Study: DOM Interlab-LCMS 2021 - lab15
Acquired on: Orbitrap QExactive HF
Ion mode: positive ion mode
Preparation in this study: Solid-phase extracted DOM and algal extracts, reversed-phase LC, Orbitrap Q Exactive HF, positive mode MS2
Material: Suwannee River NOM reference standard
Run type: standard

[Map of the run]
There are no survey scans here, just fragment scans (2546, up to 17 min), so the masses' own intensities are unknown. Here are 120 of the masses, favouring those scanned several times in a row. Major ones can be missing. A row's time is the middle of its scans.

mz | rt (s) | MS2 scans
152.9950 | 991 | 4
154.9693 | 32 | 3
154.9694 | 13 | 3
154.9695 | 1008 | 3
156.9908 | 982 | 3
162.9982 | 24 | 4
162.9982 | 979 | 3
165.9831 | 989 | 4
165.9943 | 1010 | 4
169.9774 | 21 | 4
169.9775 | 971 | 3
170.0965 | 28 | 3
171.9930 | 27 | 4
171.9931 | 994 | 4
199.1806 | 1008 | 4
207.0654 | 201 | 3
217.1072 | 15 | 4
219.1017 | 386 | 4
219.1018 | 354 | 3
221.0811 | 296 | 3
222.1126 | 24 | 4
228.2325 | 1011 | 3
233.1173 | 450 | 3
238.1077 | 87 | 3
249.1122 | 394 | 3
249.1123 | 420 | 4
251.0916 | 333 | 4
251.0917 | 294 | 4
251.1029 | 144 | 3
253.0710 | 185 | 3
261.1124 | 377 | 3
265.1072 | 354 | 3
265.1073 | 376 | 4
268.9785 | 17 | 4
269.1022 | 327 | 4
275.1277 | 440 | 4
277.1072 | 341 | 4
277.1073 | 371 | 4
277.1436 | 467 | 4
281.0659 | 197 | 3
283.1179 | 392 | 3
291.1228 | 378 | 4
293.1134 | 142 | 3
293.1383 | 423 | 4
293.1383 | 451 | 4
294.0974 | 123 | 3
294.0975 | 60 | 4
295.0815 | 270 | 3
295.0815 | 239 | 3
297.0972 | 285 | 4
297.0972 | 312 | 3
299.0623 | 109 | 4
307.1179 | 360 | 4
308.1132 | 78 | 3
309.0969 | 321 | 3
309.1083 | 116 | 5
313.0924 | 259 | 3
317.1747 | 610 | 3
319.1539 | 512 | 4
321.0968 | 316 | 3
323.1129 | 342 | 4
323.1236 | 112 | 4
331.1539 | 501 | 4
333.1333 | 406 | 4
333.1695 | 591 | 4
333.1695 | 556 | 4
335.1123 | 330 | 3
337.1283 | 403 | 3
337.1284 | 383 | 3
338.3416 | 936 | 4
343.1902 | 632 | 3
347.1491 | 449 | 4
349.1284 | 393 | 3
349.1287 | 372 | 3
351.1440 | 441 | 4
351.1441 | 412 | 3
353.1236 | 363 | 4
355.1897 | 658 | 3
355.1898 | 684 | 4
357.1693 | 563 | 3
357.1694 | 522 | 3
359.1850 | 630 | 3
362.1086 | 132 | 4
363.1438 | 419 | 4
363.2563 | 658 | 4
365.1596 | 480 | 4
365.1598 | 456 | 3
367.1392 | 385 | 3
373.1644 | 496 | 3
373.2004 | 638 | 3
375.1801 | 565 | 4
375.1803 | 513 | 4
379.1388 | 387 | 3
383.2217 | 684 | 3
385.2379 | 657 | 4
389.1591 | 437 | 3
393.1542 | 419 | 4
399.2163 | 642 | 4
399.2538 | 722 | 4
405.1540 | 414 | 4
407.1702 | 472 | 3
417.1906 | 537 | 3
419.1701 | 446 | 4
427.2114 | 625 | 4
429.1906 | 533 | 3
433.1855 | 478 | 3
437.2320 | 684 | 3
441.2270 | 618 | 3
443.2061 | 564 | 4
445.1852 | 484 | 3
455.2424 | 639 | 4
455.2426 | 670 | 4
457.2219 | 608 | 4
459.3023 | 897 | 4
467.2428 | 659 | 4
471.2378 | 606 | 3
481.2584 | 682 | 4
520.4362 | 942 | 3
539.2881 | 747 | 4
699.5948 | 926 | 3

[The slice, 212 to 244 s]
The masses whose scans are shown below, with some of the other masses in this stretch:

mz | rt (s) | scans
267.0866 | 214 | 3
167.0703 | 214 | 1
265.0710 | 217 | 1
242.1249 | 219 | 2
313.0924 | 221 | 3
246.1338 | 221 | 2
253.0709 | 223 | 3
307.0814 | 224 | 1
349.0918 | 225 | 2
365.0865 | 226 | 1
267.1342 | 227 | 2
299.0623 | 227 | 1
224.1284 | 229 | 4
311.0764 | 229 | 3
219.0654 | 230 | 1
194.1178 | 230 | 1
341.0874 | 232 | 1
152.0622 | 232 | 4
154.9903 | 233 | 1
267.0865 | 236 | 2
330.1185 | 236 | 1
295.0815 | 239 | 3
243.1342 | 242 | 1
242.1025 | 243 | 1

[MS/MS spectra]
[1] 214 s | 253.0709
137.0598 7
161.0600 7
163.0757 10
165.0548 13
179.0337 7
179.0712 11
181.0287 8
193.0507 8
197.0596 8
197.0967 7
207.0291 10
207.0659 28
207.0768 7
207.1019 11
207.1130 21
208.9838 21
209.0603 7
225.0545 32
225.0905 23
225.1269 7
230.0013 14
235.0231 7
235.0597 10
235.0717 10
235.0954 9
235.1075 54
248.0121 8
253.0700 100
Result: Losses from the precursor: CH2O2 to 207.0659, C2H6O to 207.0291, C2H4O2 to 193.0507, C2H2O3 to 179.0712. No formula scored well. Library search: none.

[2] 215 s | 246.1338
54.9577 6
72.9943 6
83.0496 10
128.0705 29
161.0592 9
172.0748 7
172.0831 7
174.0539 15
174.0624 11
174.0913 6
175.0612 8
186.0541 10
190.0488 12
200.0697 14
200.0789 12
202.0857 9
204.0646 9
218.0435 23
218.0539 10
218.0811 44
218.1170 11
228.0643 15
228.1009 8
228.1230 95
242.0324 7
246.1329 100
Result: Tentative composition C11H20NO5+.

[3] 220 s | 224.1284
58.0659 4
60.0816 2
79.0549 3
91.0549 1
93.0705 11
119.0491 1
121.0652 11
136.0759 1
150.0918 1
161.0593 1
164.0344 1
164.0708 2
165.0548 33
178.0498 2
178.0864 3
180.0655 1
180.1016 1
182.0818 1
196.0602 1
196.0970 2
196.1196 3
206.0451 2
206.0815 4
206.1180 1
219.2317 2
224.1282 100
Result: Composition C12H18NO3+; not identified further. Confidence 1.00.
Annotated peaks: 224.1282 precursor | 196.0970 C10H14NO3+ | 178.0864 C10H12NO2+ | 165.0548 C9H9O3+ | 164.0708 C9H10NO2+ | 121.0652 C8H9O+ | 93.0705 C7H9+ | 79.0549 C6H7+ | 60.0816 C3H10N+ | 58.0659 C3H8N+

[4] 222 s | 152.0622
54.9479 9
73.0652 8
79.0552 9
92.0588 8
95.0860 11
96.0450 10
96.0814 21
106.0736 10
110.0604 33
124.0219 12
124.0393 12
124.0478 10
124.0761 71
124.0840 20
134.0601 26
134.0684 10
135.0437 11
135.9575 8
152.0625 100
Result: By mass alone: 73.0652 C4H9O+. No formula scored well. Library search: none.

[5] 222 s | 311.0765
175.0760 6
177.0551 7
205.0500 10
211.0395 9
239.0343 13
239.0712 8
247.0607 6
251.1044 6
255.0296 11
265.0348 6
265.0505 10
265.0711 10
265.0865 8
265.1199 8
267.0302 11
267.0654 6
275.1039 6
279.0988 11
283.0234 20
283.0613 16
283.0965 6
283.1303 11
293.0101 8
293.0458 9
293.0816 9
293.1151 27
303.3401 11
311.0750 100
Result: Losses from the precursor: CH2O2 to 265.0711, C2H6O to 265.0348, CH2O2 + H2O to 247.0607. No formula scored well. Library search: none.

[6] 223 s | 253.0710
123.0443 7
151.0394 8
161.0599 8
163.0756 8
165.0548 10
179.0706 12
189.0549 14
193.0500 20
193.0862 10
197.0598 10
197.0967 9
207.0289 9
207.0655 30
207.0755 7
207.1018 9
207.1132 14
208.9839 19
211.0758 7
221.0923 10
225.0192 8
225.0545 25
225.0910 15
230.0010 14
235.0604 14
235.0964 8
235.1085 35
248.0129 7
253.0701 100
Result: Losses from the precursor: H2O to 235.0604, CH2O2 to 207.0655, C2H4O2 to 193.0500, CH2O2 + H2O to 189.0549. By mass alone: 123.0443 C7H7O2+. No formula scored well. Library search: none.

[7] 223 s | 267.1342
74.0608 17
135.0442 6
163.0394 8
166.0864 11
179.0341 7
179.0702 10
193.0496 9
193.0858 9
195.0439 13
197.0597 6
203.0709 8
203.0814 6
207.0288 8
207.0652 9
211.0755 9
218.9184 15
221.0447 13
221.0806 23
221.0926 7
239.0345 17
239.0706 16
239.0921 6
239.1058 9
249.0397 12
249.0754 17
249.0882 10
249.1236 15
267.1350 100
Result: Tentative composition C13H19N2O4+.

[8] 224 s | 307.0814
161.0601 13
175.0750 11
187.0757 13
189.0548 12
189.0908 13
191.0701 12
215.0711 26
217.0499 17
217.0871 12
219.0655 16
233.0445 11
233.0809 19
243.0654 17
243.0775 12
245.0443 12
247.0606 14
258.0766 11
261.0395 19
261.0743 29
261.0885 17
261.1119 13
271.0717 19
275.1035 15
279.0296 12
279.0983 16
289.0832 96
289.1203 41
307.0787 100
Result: Losses from the precursor: C2H4O2 to 247.0606, CH2O2 + H2O to 243.0654, C2H2O3 to 233.0809. No formula scored well. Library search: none.

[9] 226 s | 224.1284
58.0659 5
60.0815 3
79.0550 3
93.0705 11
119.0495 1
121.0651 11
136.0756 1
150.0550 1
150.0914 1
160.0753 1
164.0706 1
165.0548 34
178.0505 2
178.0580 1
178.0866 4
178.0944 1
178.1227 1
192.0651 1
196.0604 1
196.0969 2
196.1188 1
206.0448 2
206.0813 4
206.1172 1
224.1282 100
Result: Composition C12H18NO3+; not identified further. Confidence 1.00.
Annotated peaks: 224.1282 precursor | 196.0969 C10H14NO3+ | 178.0866 C10H12NO2+ | 165.0548 C9H9O3+ | 121.0651 C8H9O+ | 119.0495 C8H7O+ | 93.0705 C7H9+ | 79.0550 C6H7+ | 60.0815 C3H10N+ | 58.0659 C3H8N+

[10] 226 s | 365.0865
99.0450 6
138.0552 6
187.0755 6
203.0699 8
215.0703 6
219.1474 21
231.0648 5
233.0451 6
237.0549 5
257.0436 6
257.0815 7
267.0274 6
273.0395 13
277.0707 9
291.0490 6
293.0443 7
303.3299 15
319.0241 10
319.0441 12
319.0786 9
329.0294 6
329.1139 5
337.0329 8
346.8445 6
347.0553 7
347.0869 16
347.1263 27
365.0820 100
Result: Losses from the precursor: C5H8O4 to 233.0451. By mass alone: 138.0552 C7H8NO2+, 99.0450 C5H7O2+. No formula scored well. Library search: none.

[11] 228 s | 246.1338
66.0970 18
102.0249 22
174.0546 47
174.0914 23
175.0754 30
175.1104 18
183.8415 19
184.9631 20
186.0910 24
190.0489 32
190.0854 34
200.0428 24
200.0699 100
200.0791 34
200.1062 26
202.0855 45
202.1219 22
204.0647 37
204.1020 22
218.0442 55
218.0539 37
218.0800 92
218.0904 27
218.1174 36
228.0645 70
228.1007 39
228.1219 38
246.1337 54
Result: Tentative composition C11H20NO5+.

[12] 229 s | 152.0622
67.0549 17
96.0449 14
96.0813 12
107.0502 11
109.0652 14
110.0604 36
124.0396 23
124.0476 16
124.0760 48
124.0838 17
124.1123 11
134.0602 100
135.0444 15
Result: No formula scored well. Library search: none.

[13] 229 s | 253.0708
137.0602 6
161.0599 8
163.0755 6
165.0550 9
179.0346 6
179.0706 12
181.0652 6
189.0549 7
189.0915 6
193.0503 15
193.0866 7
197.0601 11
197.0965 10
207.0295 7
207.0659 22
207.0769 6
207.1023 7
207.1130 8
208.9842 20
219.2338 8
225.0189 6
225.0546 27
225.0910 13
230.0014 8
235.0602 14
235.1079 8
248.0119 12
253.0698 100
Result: Losses from the precursor: H2O to 235.0602, CH2O2 to 207.0659, C2H4O2 to 193.0503, C2H2O3 to 179.0706. No formula scored well. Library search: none.

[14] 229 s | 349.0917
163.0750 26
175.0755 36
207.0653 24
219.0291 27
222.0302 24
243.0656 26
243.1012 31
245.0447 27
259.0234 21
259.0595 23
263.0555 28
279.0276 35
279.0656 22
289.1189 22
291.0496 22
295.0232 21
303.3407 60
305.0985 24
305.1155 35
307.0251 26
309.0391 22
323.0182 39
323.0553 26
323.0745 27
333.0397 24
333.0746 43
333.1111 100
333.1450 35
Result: Tentative composition C17H17O8+. Some main peaks are unassigned, so the spectrum may be mixed.

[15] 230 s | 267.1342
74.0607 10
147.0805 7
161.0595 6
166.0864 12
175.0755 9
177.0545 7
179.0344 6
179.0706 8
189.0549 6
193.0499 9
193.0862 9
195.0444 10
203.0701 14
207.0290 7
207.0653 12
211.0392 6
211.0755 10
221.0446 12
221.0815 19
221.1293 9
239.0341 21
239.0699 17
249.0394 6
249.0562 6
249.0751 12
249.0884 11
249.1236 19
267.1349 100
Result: Tentative composition C13H19N2O4+. Confidence 0.53.
Annotated peaks: 267.1349 precursor | 249.1236 C13H17N2O3+ | 221.1293 C12H17N2O2+ | 221.0815 C12H13O4+ | 207.0653 C11H11O4+ | 193.0862 C11H13O3+ | 193.0499 C10H9O4+ | 189.0549 C11H9O3+ | 179.0706 C10H11O3+ | 179.0344 C9H7O4+ | 177.0545 C10H9O3+ | 175.0755 C11H11O2+ | 166.0864 C9H12NO2+ | 161.0595 C10H9O2+ | 147.0805 C10H11O+ | 74.0607 C3H8NO+

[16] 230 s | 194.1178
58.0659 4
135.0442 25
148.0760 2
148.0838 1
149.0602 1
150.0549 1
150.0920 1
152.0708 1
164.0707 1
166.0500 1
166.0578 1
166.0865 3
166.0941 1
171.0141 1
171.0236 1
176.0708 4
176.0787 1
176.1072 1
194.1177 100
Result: Tentatively (4-carboxyphenyl)methyl-trimethylazanium, C[N+](C)(C)Cc1ccc(C(=O)O)cc1 or a related isomer (C11H16NO2, [M]+). Confidence 0.51.
Chance of each structure for C11H16NO2 [M]+: 33% (4-carboxyphenyl)methyl-trimethylazanium, C[N+](C)(C)Cc1ccc(C(=O)O)cc1 | 6% (3-carboxyphenyl)methyl-trimethylazanium, C[N+](C)(C)Cc1cccc(C(=O)O)c1 | 61% not listed
Annotated peaks: 194.1177 precursor | 176.1072 C11H14NO+ | 166.0865 C9H12NO2+ | 152.0708 C8H10NO2+ | 148.0760 C9H10NO+ | 135.0442 C8H7O2+ | 58.0659 C3H8N+

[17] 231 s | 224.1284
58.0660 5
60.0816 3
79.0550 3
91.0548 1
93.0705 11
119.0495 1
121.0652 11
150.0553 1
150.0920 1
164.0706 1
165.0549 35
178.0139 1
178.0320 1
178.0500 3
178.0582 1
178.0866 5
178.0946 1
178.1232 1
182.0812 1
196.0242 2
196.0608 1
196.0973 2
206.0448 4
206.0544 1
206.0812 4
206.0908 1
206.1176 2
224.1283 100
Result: Composition C12H18NO3+; not identified further. Confidence 1.00.
Annotated peaks: 224.1283 precursor | 206.1176 C12H16NO2+ | 196.0973 C10H14NO3+ | 178.0866 C10H12NO2+ | 165.0549 C9H9O3+ | 121.0652 C8H9O+ | 93.0705 C7H9+ | 79.0550 C6H7+ | 60.0816 C3H10N+ | 58.0660 C3H8N+

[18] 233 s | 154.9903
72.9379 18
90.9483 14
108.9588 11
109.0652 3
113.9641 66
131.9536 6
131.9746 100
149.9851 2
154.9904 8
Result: Reads as inorganic or metal-containing ion. Confidence 0.80.

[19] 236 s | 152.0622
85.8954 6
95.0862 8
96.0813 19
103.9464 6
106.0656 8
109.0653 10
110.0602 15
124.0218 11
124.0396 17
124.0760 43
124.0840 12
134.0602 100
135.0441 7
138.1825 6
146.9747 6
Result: No formula scored well. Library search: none.

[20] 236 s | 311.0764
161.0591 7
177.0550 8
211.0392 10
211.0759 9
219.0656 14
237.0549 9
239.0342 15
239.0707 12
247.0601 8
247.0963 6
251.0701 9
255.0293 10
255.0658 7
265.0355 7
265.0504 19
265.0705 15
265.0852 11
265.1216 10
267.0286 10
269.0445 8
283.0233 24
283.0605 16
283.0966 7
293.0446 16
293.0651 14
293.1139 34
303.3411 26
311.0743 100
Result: Losses from the precursor: C2H6O to 265.0355. No formula scored well. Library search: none.

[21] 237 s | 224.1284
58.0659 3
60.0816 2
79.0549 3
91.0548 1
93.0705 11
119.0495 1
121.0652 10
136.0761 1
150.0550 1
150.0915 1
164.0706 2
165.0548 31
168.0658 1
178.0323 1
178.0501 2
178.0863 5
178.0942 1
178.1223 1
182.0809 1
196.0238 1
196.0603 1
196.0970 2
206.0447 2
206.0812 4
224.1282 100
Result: Composition C12H18NO3+; not identified further. Confidence 1.00.
Annotated peaks: 224.1282 precursor | 196.0970 C10H14NO3+ | 178.0863 C10H12NO2+ | 165.0548 C9H9O3+ | 164.0706 C9H10NO2+ | 121.0652 C8H9O+ | 119.0495 C8H7O+ | 93.0705 C7H9+ | 79.0549 C6H7+ | 60.0816 C3H10N+ | 58.0659 C3H8N+

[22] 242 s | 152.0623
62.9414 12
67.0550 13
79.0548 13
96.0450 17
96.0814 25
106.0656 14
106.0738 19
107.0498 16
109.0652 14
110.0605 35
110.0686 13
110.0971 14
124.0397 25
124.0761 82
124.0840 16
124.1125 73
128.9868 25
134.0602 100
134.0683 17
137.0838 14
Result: No formula scored well. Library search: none.

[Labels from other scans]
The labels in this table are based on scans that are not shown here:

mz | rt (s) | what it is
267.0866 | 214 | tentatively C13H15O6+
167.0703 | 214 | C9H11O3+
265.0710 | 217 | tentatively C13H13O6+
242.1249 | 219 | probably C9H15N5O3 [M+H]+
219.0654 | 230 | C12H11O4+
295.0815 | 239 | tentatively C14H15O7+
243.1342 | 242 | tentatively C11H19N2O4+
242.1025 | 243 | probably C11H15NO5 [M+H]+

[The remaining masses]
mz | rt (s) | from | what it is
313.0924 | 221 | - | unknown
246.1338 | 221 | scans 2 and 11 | tentatively C11H20NO5+
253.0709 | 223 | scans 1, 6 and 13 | unknown
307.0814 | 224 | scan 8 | unknown
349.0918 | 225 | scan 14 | tentatively C17H17O8+ (the spectrum may be mixed)
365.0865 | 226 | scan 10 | unknown
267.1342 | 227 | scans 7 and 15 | tentatively C13H19N2O4+
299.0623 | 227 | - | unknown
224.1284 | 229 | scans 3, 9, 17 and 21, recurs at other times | C12H18NO3+ (perhaps background, or a peak's tail)
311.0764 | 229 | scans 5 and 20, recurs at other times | unknown (perhaps background, or a peak's tail)
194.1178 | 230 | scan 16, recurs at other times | tentatively (4-carboxyphenyl)methyl-trimethylazanium or an isomer, C11H16NO2 [M]+, usually a lab contaminant (perhaps background, or a peak's tail)
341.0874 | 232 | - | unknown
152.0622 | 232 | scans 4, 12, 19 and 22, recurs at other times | unknown (perhaps background, or a peak's tail)
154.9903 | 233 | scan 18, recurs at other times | probably an inorganic or metal-containing ion (perhaps background, or a peak's tail)
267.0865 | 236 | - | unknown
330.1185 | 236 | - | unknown